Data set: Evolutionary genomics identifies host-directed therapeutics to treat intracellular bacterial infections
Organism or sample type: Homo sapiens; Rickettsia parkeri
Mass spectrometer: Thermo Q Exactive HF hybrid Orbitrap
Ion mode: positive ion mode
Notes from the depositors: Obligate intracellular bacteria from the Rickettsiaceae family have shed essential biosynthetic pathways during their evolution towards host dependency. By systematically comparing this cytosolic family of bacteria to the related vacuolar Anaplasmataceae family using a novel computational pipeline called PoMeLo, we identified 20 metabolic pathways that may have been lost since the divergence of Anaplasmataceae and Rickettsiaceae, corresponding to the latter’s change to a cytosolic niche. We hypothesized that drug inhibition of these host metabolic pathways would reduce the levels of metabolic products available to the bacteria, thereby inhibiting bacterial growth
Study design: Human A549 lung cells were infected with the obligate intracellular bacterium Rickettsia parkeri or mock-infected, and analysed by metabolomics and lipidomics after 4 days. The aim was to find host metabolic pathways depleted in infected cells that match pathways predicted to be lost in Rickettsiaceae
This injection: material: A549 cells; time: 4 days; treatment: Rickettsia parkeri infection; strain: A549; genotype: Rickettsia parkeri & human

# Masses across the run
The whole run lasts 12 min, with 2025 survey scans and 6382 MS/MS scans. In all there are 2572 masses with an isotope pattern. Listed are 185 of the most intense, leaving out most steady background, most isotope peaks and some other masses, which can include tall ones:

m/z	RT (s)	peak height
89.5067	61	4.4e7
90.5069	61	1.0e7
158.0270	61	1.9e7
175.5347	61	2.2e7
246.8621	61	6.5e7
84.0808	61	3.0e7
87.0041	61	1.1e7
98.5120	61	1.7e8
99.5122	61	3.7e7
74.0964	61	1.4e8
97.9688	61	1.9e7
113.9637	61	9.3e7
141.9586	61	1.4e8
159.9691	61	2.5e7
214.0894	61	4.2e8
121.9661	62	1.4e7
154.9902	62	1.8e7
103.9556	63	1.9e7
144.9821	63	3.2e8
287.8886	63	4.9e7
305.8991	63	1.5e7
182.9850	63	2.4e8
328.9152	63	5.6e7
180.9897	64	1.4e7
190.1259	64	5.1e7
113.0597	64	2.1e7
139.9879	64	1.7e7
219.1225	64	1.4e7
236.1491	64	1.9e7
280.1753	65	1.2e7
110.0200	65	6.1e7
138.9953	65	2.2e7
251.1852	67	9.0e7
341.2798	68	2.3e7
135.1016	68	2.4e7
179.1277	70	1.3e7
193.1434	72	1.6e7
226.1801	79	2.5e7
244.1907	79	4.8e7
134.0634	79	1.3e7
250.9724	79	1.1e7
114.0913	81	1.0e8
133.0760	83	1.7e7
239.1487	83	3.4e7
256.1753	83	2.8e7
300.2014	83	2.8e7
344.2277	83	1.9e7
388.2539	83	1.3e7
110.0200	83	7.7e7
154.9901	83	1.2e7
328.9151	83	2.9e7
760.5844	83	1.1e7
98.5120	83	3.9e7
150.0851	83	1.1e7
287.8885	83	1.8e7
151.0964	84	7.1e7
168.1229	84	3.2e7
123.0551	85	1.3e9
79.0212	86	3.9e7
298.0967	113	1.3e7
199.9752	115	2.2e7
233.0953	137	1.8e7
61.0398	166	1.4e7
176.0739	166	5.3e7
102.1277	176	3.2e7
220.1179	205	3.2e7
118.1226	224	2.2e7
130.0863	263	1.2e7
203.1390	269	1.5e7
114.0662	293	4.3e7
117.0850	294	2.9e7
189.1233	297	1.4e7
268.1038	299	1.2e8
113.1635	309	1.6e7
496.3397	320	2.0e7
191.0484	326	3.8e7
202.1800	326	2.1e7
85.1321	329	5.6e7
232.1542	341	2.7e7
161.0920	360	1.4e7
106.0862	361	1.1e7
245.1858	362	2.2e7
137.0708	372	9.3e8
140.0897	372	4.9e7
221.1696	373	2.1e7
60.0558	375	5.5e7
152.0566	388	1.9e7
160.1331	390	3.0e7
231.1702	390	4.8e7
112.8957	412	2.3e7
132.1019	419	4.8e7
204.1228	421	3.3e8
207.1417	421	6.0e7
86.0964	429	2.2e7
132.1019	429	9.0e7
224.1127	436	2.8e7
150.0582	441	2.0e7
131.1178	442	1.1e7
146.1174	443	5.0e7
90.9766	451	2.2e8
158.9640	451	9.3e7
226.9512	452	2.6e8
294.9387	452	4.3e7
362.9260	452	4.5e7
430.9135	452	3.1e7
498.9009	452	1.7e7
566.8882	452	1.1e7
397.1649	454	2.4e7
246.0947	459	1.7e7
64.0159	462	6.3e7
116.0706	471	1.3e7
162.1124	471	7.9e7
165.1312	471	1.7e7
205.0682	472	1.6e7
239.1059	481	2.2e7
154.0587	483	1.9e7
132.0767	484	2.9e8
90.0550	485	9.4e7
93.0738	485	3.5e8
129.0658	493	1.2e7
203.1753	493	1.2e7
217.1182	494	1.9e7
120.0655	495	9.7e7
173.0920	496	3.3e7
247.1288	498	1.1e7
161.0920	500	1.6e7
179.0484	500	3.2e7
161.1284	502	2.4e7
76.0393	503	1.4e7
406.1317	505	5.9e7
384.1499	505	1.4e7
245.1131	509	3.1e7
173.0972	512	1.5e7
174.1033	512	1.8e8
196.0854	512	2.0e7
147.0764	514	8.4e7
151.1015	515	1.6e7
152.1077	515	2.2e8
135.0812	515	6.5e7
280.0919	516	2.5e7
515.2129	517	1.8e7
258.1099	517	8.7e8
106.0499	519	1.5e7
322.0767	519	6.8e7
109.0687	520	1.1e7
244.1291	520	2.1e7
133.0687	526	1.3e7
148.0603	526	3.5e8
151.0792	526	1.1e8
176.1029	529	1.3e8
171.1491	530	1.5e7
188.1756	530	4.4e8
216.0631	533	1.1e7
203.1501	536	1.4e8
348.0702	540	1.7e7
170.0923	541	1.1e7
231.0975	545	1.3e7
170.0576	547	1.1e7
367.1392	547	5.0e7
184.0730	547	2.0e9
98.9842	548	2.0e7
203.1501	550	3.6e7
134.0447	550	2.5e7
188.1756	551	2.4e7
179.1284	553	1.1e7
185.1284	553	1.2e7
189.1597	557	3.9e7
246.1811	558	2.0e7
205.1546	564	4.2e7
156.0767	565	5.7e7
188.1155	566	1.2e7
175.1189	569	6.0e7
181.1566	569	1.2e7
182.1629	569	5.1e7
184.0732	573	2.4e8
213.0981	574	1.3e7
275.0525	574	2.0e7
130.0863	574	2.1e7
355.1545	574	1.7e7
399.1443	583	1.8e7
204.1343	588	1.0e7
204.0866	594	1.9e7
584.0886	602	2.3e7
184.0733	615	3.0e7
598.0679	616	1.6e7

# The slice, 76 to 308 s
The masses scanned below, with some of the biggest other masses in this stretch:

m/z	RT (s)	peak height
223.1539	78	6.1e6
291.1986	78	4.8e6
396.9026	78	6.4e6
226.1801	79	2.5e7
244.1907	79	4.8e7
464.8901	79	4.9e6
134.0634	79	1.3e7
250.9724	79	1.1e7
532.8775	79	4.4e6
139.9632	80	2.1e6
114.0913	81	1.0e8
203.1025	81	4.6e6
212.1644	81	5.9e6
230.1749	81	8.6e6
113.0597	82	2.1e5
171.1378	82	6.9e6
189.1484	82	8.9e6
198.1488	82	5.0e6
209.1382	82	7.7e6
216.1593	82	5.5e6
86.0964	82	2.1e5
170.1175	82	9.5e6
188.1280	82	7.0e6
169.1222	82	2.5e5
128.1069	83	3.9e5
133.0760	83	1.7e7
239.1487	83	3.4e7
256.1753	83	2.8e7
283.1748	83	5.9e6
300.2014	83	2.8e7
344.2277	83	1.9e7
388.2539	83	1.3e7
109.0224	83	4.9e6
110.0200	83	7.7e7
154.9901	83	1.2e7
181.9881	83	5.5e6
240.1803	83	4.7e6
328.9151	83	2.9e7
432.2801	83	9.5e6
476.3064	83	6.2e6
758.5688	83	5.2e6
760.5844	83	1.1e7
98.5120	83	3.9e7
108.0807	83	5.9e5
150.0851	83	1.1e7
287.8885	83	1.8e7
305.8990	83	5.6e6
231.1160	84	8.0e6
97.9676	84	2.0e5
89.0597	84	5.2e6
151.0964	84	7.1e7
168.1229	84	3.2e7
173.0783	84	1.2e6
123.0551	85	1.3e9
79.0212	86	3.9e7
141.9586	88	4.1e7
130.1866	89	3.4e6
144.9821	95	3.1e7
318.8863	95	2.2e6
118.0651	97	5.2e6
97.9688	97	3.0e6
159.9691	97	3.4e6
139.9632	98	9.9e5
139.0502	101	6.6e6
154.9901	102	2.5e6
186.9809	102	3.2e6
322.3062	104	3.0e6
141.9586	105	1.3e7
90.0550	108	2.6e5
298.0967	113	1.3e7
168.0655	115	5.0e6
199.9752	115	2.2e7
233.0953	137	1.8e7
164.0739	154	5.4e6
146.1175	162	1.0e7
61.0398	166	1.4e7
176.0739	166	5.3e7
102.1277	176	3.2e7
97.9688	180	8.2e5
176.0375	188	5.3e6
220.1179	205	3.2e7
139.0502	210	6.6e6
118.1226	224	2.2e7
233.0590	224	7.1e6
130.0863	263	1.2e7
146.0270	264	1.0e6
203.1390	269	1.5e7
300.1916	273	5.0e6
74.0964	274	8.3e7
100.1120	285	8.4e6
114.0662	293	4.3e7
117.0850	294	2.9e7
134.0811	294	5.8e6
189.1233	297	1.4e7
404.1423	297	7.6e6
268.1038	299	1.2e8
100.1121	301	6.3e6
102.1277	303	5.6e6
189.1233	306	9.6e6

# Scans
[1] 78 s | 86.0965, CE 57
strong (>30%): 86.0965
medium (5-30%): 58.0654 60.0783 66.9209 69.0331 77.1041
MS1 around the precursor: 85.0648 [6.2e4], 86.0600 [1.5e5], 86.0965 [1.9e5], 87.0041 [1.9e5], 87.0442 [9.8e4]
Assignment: Mass differences fit C2H4 to 58.0654. Likely formula C5H11N ([M+H]+, ion C5H12N+).

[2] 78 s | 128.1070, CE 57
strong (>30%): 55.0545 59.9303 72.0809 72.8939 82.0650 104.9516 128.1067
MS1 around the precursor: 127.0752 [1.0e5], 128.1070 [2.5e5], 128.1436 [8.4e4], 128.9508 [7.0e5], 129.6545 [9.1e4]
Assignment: Mass differences fit C2H6O to 82.0650. Ion formula C7H14NO+; adduct and structure open.

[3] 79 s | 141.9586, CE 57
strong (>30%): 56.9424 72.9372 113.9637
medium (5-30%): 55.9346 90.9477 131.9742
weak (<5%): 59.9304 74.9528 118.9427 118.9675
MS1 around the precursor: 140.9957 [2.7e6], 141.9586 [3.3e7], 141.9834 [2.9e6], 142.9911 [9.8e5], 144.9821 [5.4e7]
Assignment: Likely inorganic or metal-containing ion.

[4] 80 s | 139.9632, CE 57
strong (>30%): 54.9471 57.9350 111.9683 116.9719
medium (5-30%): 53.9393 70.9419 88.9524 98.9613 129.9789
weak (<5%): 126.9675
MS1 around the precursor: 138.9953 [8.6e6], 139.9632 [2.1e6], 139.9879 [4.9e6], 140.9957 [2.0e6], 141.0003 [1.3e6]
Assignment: Likely inorganic or metal-containing ion. The spectrum may be mixed.

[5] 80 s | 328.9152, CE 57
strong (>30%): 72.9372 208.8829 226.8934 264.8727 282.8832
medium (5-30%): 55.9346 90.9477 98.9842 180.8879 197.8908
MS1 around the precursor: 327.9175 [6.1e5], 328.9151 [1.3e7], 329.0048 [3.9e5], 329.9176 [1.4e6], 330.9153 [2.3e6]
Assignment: Likely inorganic or metal-containing ion.

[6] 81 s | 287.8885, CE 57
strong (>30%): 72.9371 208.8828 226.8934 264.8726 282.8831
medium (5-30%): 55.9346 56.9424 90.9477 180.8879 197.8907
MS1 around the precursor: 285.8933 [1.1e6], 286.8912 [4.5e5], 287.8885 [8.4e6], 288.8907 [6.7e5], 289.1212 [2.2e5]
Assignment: Likely inorganic or metal-containing ion.

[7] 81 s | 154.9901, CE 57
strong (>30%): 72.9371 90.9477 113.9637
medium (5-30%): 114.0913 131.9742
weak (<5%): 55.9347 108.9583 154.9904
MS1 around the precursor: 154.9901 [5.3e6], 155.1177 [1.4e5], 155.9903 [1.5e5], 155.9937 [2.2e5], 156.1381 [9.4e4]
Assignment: Likely inorganic or metal-containing ion.

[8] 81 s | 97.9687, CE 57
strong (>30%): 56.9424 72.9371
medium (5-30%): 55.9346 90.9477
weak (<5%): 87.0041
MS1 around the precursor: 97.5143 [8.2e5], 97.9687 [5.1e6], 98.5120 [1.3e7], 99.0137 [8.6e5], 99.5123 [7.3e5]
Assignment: Likely inorganic or metal-containing ion.

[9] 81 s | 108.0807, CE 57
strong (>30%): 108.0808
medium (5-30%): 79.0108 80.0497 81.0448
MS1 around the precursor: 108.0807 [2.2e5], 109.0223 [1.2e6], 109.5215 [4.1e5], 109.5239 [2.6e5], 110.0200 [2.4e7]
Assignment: Mass differences fit C2H4 to 80.0497. Likely formula C7H9N ([M+H]+, ion C7H10N+).

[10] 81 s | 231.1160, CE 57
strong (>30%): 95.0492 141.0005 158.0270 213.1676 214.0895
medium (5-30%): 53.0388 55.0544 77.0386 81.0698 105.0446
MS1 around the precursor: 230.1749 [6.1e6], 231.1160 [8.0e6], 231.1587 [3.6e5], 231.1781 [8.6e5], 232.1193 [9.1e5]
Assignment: Mass differences fit NH3 to 214.0895. Ion formula probably C10H19N2O2S+.

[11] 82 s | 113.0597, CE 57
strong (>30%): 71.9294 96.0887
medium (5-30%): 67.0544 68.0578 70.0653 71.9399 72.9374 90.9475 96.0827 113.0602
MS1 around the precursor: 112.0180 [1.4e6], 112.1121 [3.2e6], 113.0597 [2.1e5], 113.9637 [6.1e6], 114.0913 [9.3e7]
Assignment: Low-mass fragments fit 67.0544 C5H7+. The spectrum may be mixed.

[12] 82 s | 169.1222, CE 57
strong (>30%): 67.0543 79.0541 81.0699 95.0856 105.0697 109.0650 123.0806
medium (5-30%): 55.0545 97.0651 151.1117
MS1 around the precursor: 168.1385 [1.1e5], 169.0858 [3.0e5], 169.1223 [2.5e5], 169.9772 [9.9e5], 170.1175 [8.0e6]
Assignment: Mass differences fit C2H6O to 123.0806. Low-mass fragments fit 123.0806 C8H11O+, 109.0650 C7H9O+, 81.0699 C6H9+, 79.0541 C6H7+, 67.0543 C5H7+. The spectrum may be mixed.

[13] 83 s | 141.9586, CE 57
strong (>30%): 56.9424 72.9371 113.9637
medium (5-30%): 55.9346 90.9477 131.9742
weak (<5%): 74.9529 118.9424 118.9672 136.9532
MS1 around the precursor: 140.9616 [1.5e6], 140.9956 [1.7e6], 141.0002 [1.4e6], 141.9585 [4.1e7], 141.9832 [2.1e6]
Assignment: Likely inorganic or metal-containing ion.

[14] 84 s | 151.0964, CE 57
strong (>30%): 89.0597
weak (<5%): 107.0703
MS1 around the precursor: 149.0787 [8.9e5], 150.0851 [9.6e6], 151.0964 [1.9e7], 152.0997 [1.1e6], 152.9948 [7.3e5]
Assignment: Likely Triethylene glycol, OCCOCCOCCO (C6H14O4, [M+H]+). Class: Organooxygen compounds.
Structure candidates for C6H14O4 [M+H]+, most likely first:
  0.81 Triethylene glycol, OCCOCCOCCO
  0.19 none of these

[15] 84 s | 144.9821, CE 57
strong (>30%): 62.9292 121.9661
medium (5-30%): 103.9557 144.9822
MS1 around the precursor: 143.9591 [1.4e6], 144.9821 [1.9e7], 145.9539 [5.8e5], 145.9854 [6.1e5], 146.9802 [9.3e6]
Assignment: Likely inorganic or metal-containing ion.

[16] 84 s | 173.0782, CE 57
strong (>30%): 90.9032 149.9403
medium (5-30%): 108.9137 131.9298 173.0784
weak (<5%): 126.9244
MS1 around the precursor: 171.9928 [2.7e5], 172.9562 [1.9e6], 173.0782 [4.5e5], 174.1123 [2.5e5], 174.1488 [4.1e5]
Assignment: Elutes with scan 14, and the two masses fit one molecule, C6H14O4, as [M+H]+ there and [M+Na]+ here. So this ion is probably C6H14NaO4+.

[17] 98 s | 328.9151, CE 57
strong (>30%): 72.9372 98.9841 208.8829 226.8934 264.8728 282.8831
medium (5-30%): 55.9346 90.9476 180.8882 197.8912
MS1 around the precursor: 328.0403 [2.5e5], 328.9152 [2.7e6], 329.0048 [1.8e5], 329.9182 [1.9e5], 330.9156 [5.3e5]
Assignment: Likely inorganic or metal-containing ion.

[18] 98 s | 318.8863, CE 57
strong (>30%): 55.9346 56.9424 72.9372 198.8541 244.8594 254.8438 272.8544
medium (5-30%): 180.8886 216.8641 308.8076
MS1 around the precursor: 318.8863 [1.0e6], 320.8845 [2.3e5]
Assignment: Likely inorganic or metal-containing ion.

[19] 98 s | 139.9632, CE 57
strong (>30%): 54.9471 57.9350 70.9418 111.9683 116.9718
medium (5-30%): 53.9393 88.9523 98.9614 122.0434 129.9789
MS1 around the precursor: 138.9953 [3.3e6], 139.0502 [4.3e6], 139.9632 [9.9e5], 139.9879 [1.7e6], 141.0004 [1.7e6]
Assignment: Likely inorganic or metal-containing ion. The spectrum may be mixed.

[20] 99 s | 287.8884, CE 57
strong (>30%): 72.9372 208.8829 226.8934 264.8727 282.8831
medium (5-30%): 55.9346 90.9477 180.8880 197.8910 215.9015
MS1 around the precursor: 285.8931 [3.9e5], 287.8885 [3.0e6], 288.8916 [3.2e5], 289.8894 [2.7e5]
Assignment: Likely inorganic or metal-containing ion.

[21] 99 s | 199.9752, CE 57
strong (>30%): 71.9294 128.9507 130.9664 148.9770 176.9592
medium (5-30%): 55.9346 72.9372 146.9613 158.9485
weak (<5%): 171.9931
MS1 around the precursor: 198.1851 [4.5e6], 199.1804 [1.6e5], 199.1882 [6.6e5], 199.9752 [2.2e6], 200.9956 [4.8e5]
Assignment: Likely inorganic or metal-containing ion.

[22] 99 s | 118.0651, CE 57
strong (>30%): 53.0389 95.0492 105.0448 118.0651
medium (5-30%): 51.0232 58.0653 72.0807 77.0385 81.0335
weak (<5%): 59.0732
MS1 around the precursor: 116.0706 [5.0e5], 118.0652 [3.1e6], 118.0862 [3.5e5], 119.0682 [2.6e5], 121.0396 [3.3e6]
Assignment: Fragments: 77.0385 C6H5+, 53.0389 C4H5+, 51.0232 C4H3+. Ion formula C8H8N+; adduct and structure open.

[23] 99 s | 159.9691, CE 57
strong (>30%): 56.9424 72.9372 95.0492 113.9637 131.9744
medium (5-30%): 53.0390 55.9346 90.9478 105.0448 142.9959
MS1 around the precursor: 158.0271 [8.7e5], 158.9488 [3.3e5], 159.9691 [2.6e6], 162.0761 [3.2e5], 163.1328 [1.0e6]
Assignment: Probably not a sample metabolite as such: iron adduct ion, FeC3H6NO3+.

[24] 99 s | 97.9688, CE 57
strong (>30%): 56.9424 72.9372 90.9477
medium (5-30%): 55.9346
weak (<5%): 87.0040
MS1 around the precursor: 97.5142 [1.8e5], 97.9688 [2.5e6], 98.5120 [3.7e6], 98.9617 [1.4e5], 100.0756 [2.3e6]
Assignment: Likely inorganic or metal-containing ion.

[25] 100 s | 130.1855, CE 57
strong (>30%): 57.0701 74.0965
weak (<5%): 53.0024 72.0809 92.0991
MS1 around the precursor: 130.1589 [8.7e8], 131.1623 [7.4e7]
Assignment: No confident match or formula. The spectrum may be mixed.

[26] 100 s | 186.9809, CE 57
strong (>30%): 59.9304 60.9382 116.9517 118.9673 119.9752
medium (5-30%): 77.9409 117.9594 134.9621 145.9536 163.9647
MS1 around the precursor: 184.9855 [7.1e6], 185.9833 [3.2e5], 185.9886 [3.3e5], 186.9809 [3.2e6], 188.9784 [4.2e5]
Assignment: Likely inorganic or metal-containing ion.

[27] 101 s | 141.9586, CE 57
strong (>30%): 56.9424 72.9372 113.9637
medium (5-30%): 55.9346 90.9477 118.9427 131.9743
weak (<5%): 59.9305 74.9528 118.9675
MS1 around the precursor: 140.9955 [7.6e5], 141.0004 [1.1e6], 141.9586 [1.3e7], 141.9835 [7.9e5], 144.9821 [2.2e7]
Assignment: Likely inorganic or metal-containing ion.

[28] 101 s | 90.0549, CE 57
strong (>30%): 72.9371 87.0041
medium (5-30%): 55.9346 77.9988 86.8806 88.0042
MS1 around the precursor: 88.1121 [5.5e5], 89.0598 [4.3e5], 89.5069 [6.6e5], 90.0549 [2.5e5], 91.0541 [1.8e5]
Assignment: Ion formula C3H8NO2+; adduct and structure open. Much of the strong signal is not assigned to this ion.

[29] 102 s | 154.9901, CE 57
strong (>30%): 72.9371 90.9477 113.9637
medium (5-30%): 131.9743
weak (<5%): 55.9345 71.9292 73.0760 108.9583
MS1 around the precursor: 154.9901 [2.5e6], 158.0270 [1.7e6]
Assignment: Likely inorganic or metal-containing ion.

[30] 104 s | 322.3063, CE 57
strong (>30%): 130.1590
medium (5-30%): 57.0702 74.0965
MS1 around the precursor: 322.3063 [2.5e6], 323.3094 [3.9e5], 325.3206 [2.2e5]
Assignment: Low-mass fragments fit 130.1590 C8H20N+, 74.0965 C4H12N+, 57.0702 C4H9+.

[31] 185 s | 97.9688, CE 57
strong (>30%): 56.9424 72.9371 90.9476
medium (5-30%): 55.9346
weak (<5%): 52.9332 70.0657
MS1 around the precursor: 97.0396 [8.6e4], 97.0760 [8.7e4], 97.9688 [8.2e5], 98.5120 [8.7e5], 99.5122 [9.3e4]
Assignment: Likely inorganic or metal-containing ion.

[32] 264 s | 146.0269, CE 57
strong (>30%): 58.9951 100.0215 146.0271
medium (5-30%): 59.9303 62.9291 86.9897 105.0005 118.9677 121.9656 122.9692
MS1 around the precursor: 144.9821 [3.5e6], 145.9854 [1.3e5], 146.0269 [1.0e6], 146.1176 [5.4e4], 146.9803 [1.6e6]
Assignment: Fragments: 105.0005 C3H5O2S+, 100.0215 C4H6NS+, 58.9951 C2H3S+. Ion formula C5H8NO2S+; adduct and structure open. Class: Carboxylic acids and derivatives.

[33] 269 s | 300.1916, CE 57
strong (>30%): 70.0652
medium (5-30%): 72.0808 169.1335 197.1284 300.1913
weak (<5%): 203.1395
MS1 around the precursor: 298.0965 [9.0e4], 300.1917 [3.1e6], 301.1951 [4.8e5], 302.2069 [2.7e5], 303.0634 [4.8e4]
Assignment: Likely formula C14H25N3O4 ([M+H]+, ion C14H26N3O4+). Class: Carboxylic acids and derivatives.

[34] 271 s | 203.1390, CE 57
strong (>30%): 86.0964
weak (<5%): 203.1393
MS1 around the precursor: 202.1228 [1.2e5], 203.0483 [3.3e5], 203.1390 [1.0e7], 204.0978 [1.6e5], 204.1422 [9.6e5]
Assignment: Ion formula C9H19N2O3+; adduct and structure open. Class: Carboxylic acids and derivatives.

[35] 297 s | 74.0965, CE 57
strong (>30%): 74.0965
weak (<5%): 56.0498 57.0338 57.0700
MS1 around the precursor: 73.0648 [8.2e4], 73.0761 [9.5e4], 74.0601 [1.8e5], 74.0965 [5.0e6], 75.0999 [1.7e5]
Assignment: Mass differences fit NH3 to 57.0700. Ion formula C4H12N+; adduct and structure open.

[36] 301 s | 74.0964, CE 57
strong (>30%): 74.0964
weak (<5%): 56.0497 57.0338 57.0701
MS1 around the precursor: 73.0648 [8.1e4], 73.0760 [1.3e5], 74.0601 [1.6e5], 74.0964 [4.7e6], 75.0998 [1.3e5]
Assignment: Mass differences fit NH3 to 57.0701. Ion formula C4H12N+; adduct and structure open. Class: Organonitrogen compounds.

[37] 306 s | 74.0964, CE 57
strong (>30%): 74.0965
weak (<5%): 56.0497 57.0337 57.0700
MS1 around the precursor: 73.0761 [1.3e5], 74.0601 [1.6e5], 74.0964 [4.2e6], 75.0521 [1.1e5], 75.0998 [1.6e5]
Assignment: Mass differences fit NH3 to 57.0700. Ion formula C4H12N+; adduct and structure open. Class: Organonitrogen compounds. May be an in-source fragment.

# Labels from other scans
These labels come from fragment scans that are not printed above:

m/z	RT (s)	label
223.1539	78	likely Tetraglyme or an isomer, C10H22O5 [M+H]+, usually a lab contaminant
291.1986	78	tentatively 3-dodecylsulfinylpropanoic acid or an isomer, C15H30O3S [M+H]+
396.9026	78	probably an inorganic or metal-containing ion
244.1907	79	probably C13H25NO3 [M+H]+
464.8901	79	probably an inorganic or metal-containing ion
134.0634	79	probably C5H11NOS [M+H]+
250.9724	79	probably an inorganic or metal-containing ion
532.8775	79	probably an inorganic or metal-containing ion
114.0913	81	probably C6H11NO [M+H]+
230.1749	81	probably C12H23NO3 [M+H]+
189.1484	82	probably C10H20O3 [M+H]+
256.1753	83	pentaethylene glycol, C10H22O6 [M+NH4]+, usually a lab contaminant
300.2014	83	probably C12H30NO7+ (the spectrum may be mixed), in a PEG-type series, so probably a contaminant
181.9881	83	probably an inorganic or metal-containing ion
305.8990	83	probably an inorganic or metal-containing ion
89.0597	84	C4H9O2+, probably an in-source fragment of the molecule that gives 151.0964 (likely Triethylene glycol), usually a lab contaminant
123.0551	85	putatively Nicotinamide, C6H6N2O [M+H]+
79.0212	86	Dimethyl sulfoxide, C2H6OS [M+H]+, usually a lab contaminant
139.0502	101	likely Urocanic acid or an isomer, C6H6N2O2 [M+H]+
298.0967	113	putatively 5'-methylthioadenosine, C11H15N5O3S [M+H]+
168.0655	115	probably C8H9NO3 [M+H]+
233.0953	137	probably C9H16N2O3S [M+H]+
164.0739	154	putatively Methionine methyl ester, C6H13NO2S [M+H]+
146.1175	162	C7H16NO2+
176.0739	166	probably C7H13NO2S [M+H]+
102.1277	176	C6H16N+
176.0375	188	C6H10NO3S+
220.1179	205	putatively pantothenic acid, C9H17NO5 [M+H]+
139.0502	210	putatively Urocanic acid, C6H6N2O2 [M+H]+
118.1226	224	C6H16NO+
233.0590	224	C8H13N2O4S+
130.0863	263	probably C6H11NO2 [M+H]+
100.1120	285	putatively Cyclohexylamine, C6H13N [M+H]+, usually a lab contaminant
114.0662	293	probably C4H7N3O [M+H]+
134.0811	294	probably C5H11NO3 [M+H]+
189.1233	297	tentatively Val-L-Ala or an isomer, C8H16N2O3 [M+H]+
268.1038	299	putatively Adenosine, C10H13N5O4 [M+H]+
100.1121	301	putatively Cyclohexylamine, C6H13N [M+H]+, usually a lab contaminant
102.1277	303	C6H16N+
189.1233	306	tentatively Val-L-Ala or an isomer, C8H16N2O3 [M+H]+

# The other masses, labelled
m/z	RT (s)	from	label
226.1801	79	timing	probably [M+H-H2O]+ of the molecule that gives 244.1907 (C13H25NO3)
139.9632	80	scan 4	probably an inorganic or metal-containing ion
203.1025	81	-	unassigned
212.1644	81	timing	probably [M+H-H2O]+ of the molecule that gives 230.1749 (C12H23NO3)
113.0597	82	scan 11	unassigned
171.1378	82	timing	probably [M+H-H2O]+ of the molecule that gives 189.1484 (C10H20O3)
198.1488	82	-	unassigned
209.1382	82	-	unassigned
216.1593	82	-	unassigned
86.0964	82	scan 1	probably C5H11N [M+H]+
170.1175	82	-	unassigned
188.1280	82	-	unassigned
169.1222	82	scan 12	unassigned
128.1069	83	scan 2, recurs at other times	probably C7H14NO+ (perhaps background, or a peak's tail)
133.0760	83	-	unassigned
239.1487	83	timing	probably [M+H]+ of the molecule that gives 256.1753 (pentaethylene glycol), usually a lab contaminant
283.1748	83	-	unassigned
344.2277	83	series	likely an ethoxylated polymer, one of a series 44.026 Da apart in neutral mass
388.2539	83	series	likely an ethoxylated polymer, one of a series 44.026 Da apart in neutral mass
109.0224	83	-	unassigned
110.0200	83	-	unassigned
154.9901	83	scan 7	probably an inorganic or metal-containing ion
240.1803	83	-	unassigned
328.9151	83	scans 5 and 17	probably an inorganic or metal-containing ion
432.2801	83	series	likely an ethoxylated polymer, one of a series 44.026 Da apart in neutral mass
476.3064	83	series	likely an ethoxylated polymer, one of a series 44.026 Da apart in neutral mass
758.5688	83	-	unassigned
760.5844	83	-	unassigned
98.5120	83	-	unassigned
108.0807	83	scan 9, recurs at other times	probably C7H9N [M+H]+ (perhaps background, or a peak's tail)
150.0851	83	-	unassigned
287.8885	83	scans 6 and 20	probably an inorganic or metal-containing ion
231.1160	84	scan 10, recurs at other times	tentatively C10H19N2O2S+ (perhaps background, or a peak's tail)
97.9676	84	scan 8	probably an inorganic or metal-containing ion
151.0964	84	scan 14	likely Triethylene glycol, C6H14O4 [M+H]+, usually a lab contaminant
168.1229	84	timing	probably [M+NH4]+ of the molecule that gives 151.0964 (likely Triethylene glycol), usually a lab contaminant
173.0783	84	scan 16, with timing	probably [M+Na]+ of the molecule that gives 151.0964 (likely Triethylene glycol), usually a lab contaminant
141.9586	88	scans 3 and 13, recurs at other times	probably an inorganic or metal-containing ion (perhaps background, or a peak's tail)
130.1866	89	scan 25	unassigned
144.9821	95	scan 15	probably an inorganic or metal-containing ion
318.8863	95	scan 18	probably an inorganic or metal-containing ion
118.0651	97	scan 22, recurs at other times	probably C8H8N+ (perhaps background, or a peak's tail)
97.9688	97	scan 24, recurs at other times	probably an inorganic or metal-containing ion (perhaps background, or a peak's tail)
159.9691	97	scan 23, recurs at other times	probably an iron adduct ion (perhaps background, or a peak's tail)
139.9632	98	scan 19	probably an inorganic or metal-containing ion
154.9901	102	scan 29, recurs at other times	probably an inorganic or metal-containing ion (perhaps background, or a peak's tail)
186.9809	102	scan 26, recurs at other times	probably an inorganic or metal-containing ion (perhaps background, or a peak's tail)
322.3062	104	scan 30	unassigned
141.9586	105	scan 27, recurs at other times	probably an inorganic or metal-containing ion (perhaps background, or a peak's tail)
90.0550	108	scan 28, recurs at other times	probably C3H8NO2+ (the spectrum may be mixed) (perhaps background, or a peak's tail)
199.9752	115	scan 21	probably an inorganic or metal-containing ion
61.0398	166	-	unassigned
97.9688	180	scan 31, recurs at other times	probably an inorganic or metal-containing ion (perhaps background, or a peak's tail)
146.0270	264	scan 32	C5H8NO2S+
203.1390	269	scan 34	C9H19N2O3+
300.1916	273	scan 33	probably C14H25N3O4 [M+H]+
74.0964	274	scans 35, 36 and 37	probably C4H12N+
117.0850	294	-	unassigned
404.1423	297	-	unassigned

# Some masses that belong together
- At 79 s, 2 masses probably come from one molecule, C13H25NO3: 244.1907 [M+H]+ and 226.1801 [M+H-H2O]+.
- At 81 s, 2 masses probably come from one molecule, C12H23NO3: 230.1749 [M+H]+ and 212.1644 [M+H-H2O]+.
- At 82 s, 2 masses probably come from one molecule, C10H20O3: 189.1484 [M+H]+ and 171.1378 [M+H-H2O]+.
- At 83 s, 2 masses probably come from one molecule, pentaethylene glycol (C10H22O6), usually a lab contaminant: 256.1753 [M+NH4]+ and 239.1487 [M+H]+.
- At 84 s, 4 masses probably come from one molecule, likely Triethylene glycol (C6H14O4), usually a lab contaminant: 151.0964 [M+H]+, 173.0783 [M+Na]+, 168.1229 [M+NH4]+ and 89.0597 fragment.